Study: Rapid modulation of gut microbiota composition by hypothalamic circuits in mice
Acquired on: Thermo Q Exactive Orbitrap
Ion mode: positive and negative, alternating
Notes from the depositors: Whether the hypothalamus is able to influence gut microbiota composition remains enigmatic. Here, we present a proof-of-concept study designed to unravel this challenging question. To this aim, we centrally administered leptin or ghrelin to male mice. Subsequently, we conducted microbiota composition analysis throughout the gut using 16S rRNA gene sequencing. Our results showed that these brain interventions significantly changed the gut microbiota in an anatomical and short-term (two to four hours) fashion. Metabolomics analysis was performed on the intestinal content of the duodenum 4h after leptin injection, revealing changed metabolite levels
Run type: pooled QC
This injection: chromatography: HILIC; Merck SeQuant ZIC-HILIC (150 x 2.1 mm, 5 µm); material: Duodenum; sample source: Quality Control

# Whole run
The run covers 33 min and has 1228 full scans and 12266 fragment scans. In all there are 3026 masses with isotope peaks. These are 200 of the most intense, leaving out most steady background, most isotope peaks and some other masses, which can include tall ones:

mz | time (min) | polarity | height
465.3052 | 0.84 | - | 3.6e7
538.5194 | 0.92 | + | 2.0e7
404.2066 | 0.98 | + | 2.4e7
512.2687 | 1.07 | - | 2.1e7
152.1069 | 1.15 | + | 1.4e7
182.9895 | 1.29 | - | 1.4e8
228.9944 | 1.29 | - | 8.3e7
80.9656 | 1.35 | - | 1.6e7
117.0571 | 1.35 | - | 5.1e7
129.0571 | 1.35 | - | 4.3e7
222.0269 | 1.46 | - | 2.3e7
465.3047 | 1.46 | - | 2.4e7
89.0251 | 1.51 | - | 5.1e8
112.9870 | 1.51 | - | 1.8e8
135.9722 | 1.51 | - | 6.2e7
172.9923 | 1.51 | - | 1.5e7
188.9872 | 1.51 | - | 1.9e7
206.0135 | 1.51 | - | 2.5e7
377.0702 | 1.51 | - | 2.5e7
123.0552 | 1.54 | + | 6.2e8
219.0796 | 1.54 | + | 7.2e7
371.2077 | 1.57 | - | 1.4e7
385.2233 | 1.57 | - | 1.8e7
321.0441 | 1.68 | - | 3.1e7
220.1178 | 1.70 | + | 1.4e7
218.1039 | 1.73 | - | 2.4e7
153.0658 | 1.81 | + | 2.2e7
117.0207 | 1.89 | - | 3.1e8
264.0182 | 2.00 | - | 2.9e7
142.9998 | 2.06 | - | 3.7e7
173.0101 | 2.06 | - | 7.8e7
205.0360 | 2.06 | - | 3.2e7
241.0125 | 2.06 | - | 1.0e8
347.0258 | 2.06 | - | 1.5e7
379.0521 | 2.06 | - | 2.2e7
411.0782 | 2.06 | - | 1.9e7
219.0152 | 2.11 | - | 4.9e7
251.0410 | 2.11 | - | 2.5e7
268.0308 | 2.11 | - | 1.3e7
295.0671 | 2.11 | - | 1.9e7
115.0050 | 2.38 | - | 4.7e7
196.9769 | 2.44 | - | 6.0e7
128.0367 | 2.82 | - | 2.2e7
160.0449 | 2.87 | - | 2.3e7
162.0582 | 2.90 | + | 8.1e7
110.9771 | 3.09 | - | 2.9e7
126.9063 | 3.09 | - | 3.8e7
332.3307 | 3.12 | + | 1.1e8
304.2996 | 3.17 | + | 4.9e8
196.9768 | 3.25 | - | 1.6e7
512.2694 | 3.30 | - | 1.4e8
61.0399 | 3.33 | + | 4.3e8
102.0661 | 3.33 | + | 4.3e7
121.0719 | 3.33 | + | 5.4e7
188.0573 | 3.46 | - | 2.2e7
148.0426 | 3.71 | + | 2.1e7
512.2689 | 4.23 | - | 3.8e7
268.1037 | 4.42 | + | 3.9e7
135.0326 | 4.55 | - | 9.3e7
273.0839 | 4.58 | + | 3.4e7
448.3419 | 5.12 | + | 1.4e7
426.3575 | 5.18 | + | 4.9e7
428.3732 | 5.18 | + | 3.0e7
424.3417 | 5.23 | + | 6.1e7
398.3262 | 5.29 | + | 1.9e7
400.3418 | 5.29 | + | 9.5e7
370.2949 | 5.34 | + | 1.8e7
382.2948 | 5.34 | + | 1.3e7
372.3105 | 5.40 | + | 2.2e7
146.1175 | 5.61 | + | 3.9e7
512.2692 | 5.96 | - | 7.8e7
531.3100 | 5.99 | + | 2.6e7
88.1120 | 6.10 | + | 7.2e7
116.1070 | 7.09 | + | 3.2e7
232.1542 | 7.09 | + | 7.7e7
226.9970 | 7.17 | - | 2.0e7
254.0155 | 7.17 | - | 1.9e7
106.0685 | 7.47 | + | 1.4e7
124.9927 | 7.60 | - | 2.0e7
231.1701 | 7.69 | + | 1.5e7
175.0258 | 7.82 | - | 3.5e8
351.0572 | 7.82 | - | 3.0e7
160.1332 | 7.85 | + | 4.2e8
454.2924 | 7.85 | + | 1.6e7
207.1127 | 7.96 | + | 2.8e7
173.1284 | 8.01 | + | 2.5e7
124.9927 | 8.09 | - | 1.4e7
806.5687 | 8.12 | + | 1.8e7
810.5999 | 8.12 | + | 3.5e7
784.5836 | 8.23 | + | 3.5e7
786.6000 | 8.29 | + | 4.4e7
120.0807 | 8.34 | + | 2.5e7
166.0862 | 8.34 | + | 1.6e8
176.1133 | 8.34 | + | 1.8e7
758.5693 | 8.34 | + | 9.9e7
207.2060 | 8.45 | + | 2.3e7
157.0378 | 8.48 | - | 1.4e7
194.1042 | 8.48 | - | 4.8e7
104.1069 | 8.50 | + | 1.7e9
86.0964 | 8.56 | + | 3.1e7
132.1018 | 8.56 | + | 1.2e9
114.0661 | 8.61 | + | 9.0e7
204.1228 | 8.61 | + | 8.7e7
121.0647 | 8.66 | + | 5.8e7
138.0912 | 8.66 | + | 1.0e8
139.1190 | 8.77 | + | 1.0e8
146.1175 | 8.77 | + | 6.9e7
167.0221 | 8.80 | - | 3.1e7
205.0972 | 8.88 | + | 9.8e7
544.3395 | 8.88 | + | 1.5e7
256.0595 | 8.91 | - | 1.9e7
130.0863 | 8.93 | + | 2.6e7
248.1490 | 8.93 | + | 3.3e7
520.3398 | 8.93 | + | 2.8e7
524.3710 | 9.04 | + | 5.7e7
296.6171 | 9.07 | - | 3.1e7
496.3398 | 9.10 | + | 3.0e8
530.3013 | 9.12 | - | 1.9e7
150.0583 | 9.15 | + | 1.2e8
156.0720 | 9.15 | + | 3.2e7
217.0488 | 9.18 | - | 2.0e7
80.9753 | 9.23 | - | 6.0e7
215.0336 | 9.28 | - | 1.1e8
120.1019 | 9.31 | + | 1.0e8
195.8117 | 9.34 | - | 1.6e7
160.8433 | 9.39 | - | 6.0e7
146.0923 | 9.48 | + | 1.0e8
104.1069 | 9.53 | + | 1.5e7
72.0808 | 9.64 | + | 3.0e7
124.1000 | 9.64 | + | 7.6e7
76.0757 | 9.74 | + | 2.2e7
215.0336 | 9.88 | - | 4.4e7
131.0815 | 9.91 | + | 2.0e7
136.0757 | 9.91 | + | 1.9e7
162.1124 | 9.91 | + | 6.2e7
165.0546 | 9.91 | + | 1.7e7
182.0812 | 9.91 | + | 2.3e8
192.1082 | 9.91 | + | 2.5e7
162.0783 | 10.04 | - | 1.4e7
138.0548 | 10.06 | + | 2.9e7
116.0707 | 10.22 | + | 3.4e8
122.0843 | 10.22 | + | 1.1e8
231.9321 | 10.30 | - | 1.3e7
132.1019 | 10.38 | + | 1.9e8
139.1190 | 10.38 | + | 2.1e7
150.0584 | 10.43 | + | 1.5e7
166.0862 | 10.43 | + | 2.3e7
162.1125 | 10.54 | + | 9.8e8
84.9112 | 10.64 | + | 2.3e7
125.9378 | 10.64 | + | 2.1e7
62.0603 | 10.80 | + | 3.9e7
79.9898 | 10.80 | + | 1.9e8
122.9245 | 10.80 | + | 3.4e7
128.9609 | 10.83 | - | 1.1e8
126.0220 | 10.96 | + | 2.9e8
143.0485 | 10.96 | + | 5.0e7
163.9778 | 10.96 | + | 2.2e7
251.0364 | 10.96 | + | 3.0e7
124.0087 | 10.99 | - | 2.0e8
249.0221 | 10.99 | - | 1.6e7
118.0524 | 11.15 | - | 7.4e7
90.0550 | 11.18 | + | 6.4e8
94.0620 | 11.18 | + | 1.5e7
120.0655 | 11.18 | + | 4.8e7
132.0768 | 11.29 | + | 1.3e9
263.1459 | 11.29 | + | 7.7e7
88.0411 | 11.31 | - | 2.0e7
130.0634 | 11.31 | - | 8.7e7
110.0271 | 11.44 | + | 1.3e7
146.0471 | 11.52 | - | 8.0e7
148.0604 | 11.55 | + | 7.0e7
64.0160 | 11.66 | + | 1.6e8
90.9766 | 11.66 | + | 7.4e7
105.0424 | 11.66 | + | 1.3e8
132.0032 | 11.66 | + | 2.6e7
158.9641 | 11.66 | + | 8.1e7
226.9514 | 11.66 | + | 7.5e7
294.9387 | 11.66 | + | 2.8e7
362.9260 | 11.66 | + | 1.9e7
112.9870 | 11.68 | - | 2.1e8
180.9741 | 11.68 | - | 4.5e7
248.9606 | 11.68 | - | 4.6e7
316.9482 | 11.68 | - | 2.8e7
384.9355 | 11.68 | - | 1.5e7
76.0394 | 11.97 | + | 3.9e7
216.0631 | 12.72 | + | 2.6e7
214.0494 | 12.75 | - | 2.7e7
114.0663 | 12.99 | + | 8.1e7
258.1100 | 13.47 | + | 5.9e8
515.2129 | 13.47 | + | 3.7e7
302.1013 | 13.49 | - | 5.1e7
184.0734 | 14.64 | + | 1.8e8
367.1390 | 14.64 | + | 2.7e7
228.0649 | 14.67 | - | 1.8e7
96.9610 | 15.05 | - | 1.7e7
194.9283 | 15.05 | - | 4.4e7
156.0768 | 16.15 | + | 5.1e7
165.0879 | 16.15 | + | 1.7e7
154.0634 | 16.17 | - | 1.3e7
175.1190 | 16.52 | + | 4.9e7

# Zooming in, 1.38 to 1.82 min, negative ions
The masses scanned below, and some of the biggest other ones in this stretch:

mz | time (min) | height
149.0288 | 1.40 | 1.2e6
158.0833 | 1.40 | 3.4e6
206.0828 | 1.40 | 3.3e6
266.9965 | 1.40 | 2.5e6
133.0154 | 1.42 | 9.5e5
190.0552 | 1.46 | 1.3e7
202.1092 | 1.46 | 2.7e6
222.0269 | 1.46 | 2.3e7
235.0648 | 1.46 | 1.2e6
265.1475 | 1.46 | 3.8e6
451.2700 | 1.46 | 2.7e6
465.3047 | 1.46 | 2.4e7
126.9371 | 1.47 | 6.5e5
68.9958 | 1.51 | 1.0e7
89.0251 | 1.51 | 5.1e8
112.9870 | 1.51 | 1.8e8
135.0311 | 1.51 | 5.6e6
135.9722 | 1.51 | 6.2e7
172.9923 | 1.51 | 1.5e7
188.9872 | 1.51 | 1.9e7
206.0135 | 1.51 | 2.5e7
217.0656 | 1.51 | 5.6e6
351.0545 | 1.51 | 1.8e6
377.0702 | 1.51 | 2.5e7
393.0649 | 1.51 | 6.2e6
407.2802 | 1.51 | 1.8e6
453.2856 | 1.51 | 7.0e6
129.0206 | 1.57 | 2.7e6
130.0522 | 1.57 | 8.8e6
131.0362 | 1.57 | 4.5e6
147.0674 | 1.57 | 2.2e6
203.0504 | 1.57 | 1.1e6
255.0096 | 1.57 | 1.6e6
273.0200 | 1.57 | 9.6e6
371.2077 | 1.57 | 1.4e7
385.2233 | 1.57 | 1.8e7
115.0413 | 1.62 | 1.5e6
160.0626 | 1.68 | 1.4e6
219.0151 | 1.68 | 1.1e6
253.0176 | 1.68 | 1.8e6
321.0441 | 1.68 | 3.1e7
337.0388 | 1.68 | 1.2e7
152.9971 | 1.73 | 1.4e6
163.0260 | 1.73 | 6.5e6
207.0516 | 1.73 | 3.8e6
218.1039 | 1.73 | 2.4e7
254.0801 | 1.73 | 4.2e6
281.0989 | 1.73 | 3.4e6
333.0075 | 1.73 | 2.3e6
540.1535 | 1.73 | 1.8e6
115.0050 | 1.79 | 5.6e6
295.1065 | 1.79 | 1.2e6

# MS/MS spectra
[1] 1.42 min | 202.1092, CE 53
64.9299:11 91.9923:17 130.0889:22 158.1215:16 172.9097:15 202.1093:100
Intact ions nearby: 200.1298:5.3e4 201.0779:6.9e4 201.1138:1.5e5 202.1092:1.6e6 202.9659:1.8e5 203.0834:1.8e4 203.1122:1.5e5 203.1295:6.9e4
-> Best ion formula, uncertain: C9H16NO4-. This scan alone may not settle the call.

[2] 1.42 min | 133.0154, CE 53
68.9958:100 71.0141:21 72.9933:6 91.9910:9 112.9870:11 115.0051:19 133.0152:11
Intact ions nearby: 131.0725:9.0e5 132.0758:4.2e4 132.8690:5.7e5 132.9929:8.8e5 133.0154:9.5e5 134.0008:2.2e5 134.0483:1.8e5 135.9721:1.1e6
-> Low-mass fragments fit 72.9933 C2HO3-, 71.0141 C3H3O2-. Formula: undetermined. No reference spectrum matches. The spectrum may be mixed.

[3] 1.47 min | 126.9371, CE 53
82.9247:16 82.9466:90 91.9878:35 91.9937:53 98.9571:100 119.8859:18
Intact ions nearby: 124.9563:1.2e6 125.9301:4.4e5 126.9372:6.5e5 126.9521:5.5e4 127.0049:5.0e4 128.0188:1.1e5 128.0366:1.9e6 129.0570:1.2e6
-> Likely inorganic or metal-containing ion. Estimated probability 0.80.

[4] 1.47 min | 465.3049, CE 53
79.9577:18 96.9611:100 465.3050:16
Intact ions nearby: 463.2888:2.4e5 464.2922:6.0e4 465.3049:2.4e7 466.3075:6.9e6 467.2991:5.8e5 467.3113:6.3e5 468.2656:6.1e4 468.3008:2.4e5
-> [M-H]- of C27H46O4S; probably cholesterol sulfate, CC(C)CCCC(C)C1CCC2C3CC=C4CC(OS(=O)(=O)O)CCC4(C)C3CCC12C or a near isomer. Estimated probability 0.79. Likely class: Steroids and steroid derivatives. This scan alone may not settle the call.
Assigned peaks: 96.9611: HO4S-; 465.3050: precursor
Candidates for C27H46O4S [M-H]-, with the chance of each: cholesterol sulfate, CC(C)CCCC(C)C1CCC2C3CC=C4CC(OS(=O)(=O)O)CCC4(C)C3CCC12C 0.42; something else 0.58

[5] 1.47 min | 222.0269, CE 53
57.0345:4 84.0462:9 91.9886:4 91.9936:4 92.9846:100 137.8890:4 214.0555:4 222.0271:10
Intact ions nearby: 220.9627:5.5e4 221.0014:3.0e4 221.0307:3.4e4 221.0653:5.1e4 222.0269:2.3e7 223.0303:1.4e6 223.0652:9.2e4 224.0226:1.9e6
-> Likely formula C7H13NO3S2 ([M-H]-, ion C7H12NO3S2-). Estimated probability 0.83. Likely class: Carboxylic acids and derivatives.
Assigned peaks: 57.0345: C3H5O-; 84.0462: C4H6NO-; 92.9846: C2H5S2-; 222.0271: precursor
Candidates for C7H13NO3S2 [M-H]-, with the chance of each: 2-acetamido-3-(methylsulfanylmethylsulfanyl)propanoic acid, CSCSCC(NC(C)=O)C(=O)O 0.48; CCSSCC(NC(C)=O)C(=O)O (in silico) 0.03; something else 0.49

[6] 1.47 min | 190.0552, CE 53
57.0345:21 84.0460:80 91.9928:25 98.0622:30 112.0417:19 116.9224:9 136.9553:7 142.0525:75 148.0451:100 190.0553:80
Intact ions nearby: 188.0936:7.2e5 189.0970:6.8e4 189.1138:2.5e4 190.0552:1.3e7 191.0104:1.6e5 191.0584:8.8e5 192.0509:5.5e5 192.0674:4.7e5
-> Losses from the precursor: C2H2O to 148.0451, CH4S to 142.0525. Low-mass fragments fit 84.0460 C4H6NO-, 57.0345 C3H5O-. Formula: undetermined. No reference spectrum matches.

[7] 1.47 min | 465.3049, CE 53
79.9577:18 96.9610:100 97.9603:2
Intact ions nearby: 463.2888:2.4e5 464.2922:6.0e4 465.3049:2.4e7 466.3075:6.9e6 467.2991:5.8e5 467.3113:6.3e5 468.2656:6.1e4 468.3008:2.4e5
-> [M-H]- of C27H46O4S; probably cholesterol sulfate, CC(C)CCCC(C)C1CCC2C3CC=C4CC(OS(=O)(=O)O)CCC4(C)C3CCC12C or a near isomer. Estimated probability 0.79. Likely class: Steroids and steroid derivatives. This scan alone may not settle the call.
Assigned peaks: 96.9610: HO4S-
Candidates for C27H46O4S [M-H]-, with the chance of each: cholesterol sulfate, CC(C)CCCC(C)C1CCC2C3CC=C4CC(OS(=O)(=O)O)CCC4(C)C3CCC12C 0.46; something else 0.54

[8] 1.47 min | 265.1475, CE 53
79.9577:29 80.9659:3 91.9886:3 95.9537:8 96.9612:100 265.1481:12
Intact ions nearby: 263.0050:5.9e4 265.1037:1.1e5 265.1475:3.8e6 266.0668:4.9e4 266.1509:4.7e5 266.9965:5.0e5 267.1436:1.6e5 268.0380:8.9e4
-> Best ion formula, uncertain: C12H25O4S-. Estimated probability 0.69. Likely class: Organic sulfuric acids and derivatives. This scan alone may not settle the call.
Assigned peaks: 96.9612: HO4S-; 265.1481: precursor
Candidates for C12H26O4S [M-H]-, with the chance of each: Dodecyl sulfate, CCCCCCCCCCCCOS(=O)(=O)O 0.19; something else 0.81

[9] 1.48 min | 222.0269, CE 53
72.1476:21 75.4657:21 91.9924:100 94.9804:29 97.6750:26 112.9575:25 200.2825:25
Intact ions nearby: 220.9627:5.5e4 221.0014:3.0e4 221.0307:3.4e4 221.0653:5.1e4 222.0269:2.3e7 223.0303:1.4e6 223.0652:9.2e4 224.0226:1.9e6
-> The ion is C7H12NO3S2-. This scan alone may not settle the call.

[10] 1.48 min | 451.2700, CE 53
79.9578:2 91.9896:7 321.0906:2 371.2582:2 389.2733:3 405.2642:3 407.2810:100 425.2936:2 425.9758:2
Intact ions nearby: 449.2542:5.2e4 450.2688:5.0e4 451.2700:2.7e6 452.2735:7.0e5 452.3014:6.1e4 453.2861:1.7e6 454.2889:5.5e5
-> Best ion formula, uncertain: C25H39O7-. Estimated probability 0.83. Likely class: Steroids and steroid derivatives. This ion alone may not settle the call.
Assigned peaks: 407.2810: C24H39O5-

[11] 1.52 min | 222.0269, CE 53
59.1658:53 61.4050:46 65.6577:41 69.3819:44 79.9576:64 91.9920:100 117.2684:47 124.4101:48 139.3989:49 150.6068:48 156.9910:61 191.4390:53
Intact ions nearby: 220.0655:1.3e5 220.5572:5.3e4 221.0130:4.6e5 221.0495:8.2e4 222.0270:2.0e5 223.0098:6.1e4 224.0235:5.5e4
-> Best ion formula, uncertain: C7H12NO3S2-. This scan alone may not settle the call. Much of the strong signal is not assigned to this ion.

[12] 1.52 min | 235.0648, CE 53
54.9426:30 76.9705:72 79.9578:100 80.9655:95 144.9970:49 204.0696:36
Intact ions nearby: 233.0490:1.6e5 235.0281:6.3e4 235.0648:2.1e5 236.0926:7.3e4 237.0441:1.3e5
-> Likely formula C9H16O5S ([M-H]-, ion C9H15O5S-). This scan alone may not settle the call. Estimated probability 0.82.
Assigned peaks: 76.9705: CHO2S-; 80.9655: HO3S-; 144.9970: C5H5O3S-

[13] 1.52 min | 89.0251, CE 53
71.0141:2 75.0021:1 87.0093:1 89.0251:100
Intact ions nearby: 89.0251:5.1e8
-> Likely formula C3H6O3 ([M-H]-, ion C3H5O3-).

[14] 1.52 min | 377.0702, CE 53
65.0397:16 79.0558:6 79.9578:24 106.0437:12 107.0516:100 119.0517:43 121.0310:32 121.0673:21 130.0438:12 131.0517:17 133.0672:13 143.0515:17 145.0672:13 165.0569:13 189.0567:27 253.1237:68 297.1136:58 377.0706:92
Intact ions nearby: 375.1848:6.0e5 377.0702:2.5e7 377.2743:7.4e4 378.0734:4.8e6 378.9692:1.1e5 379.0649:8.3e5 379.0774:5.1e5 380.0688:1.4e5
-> Likely formula C18H18O7S ([M-H]-, ion C18H17O7S-).

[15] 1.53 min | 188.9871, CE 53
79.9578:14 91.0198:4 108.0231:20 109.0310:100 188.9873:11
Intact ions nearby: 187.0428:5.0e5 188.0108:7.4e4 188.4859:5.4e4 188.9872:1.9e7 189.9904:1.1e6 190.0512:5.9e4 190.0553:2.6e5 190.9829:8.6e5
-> Likely formula C6H6O5S ([M-H]-, ion C6H5O5S-).

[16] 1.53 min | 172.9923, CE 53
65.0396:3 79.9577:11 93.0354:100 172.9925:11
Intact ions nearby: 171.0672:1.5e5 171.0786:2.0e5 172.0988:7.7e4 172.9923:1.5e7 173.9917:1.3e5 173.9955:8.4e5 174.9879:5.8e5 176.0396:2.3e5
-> Likely formula C6H6O4S ([M-H]-, ion C6H5O4S-). Estimated probability 0.87.
Assigned peaks: 93.0354: C6H5O-; 172.9925: precursor
Candidates for C6H6O4S [M-H]-, with the chance of each: O-phenolsulfonic acid, O=S(=O)(O)c1ccccc1O 0.20; Phenylsulfate, O=S(=O)(O)Oc1ccccc1 0.18; Phenolsulfonic acid, O=S(=O)(O)c1ccc(O)cc1 0.09; m-Phenolsulfonic acid, O=S(=O)(O)c1cccc(O)c1 0.09; 4-oxocyclohexa-1,5-diene-1-sulfonic acid, O=C1C=CC(S(=O)(=O)O)=CC1 0.08; something else 0.36

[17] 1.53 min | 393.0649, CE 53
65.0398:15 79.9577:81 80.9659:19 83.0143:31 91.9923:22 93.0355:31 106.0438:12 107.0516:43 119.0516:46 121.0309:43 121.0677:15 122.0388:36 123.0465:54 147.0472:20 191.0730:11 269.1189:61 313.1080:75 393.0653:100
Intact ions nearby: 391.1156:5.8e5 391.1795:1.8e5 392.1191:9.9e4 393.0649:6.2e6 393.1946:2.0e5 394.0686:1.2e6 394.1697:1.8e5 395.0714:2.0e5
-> Likely formula C18H18O8S ([M-H]-, ion C18H17O8S-).

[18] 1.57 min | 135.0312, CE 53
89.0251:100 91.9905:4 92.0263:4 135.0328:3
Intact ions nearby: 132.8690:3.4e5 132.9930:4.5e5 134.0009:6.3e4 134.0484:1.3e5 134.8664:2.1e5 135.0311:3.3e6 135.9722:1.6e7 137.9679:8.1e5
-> Comes out with scan 13, and together they fit one molecule, C3H6O3, as [M-H]- there and [M+HCOO]- here. Going by this scan only: Best ion formula, uncertain: C5H3N4O-. The call may need more than this one scan.

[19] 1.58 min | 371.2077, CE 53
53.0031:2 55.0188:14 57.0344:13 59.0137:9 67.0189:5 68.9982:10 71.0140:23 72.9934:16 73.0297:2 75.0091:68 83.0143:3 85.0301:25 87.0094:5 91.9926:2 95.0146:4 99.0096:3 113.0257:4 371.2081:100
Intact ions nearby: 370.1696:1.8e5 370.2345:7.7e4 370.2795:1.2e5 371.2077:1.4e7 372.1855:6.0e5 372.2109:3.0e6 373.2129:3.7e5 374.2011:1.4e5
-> Best ion formula, uncertain: C19H31O7-. Estimated probability 0.70.
Assigned peaks: 55.0188: C3H3O-; 57.0344: C3H5O-; 59.0137: C2H3O2-; 67.0189: C4H3O-; 68.9982: C3HO2-; 71.0140: C3H3O2-; 72.9934: C2HO3-; 75.0091: C2H3O3-; 83.0143: C4H3O2-; 85.0301: C4H5O2-; 87.0094: C3H3O3-; 95.0146: C5H3O2-; 99.0096: C4H3O3-; 371.2081: precursor

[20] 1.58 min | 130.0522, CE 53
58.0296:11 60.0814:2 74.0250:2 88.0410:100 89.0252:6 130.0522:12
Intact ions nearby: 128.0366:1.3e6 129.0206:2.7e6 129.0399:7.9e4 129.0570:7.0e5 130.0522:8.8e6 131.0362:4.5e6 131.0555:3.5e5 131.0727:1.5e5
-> Losses from the precursor: C2H2O to 88.0410. Low-mass fragments fit 58.0296 C2H4NO-. Formula: undetermined. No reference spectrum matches.

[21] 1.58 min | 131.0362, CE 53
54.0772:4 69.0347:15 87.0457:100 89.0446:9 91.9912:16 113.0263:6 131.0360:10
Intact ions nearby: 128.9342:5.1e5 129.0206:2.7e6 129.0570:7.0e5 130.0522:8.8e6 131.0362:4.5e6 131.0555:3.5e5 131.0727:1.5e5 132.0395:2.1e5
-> Losses from the precursor: CO2 to 87.0457. Low-mass fragments fit 87.0457 C4H7O2-, 69.0347 C4H5O-. Formula: undetermined. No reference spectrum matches.

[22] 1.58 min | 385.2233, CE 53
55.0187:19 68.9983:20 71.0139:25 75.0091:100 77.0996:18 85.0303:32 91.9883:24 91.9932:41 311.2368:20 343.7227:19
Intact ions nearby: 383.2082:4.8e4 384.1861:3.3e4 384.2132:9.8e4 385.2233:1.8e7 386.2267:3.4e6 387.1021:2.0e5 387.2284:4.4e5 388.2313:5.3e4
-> Best ion formula, uncertain: C20H33O7-. This scan alone may not settle the call. Estimated probability 0.69.
Assigned peaks: 55.0187: C3H3O-; 68.9983: C3HO2-; 71.0139: C3H3O2-; 75.0091: C2H3O3-; 85.0303: C4H5O2-

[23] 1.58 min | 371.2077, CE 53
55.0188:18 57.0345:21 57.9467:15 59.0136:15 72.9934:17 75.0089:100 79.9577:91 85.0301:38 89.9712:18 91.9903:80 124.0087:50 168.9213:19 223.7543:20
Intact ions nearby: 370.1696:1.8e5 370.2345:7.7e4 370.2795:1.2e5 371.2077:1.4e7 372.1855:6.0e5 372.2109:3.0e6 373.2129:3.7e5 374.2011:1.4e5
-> Best ion formula, uncertain: C19H31O7-. This scan alone may not settle the call. Estimated probability 0.69.
Assigned peaks: 55.0188: C3H3O-; 57.0345: C3H5O-; 59.0136: C2H3O2-; 72.9934: C2HO3-; 75.0089: C2H3O3-; 85.0301: C4H5O2-

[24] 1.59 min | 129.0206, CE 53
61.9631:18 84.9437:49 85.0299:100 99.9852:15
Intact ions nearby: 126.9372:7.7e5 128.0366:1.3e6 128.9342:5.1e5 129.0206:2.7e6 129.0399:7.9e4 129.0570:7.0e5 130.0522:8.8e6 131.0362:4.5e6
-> Likely inorganic or metal-containing ion. Estimated probability 0.65.

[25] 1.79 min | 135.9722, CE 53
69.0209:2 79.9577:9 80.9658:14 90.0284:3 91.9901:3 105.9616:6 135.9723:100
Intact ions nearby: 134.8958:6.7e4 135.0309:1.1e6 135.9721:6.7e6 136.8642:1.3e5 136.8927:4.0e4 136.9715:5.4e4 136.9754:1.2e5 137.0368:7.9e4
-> Likely inorganic or metal-containing ion. This scan alone may not settle the call. Estimated probability 0.78.

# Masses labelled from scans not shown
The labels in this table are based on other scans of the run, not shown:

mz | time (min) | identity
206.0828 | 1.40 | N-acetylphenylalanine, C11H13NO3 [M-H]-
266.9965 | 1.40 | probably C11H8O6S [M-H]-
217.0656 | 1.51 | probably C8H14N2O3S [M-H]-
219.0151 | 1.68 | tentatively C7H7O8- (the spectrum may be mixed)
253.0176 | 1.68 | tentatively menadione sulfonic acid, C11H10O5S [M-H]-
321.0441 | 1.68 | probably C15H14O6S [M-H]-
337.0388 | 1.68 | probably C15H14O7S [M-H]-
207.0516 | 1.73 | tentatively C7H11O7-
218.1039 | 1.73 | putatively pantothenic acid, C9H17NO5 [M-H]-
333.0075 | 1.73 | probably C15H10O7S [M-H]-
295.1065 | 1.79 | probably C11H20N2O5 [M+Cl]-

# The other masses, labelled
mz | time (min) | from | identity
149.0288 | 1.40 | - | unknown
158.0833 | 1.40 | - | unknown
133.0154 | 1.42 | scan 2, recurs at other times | unknown (perhaps background, or a peak's tail)
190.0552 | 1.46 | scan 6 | unknown
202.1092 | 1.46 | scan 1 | tentatively C9H16NO4-
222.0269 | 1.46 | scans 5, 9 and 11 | probably C7H13NO3S2 [M-H]-
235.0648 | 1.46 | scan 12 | probably C9H16O5S [M-H]-
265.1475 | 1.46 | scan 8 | tentatively C12H25O4S-
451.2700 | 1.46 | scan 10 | tentatively C25H39O7-
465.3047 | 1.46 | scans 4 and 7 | likely cholesterol sulfate or an isomer, C27H46O4S [M-H]-
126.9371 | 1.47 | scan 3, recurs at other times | probably an inorganic or metal-containing ion (perhaps background, or a peak's tail)
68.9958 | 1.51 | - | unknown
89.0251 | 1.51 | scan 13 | probably C3H6O3 [M-H]-
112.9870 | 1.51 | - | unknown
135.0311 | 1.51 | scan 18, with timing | tentatively C5H3N4O-, though it may just be [M+HCOO]- of the molecule that gives 89.0251 (C3H6O3)
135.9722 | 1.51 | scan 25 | probably an inorganic or metal-containing ion
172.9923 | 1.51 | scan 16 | probably C6H6O4S [M-H]-
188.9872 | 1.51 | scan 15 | probably C6H6O5S [M-H]-
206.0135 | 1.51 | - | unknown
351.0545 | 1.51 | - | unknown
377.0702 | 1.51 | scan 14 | probably C18H18O7S [M-H]-
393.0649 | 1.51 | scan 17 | probably C18H18O8S [M-H]-
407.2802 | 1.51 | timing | probably an in-source fragment of the molecule that gives 451.2700 (tentatively C25H39O7-)
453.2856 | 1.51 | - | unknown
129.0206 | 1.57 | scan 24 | probably an inorganic or metal-containing ion
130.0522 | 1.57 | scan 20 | unknown
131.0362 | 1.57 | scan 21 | unknown
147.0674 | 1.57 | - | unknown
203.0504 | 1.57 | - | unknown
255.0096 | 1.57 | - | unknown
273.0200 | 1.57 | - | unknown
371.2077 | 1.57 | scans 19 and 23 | tentatively C19H31O7-
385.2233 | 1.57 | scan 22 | tentatively C20H33O7-
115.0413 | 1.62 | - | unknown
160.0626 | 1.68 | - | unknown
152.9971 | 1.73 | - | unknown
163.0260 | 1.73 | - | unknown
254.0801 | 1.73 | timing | probably [M+Cl]- of the molecule that gives 218.1039 (putatively pantothenic acid)
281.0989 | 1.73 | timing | probably [M+NO3]- of the molecule that gives 218.1039 (putatively pantothenic acid)
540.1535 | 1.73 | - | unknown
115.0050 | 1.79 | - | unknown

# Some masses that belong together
- At 1.73 min, 3 masses probably come from one molecule, putatively pantothenic acid (C9H17NO5): 218.1039 [M-H]-, 254.0801 [M+Cl]- and 281.0989 [M+NO3]-.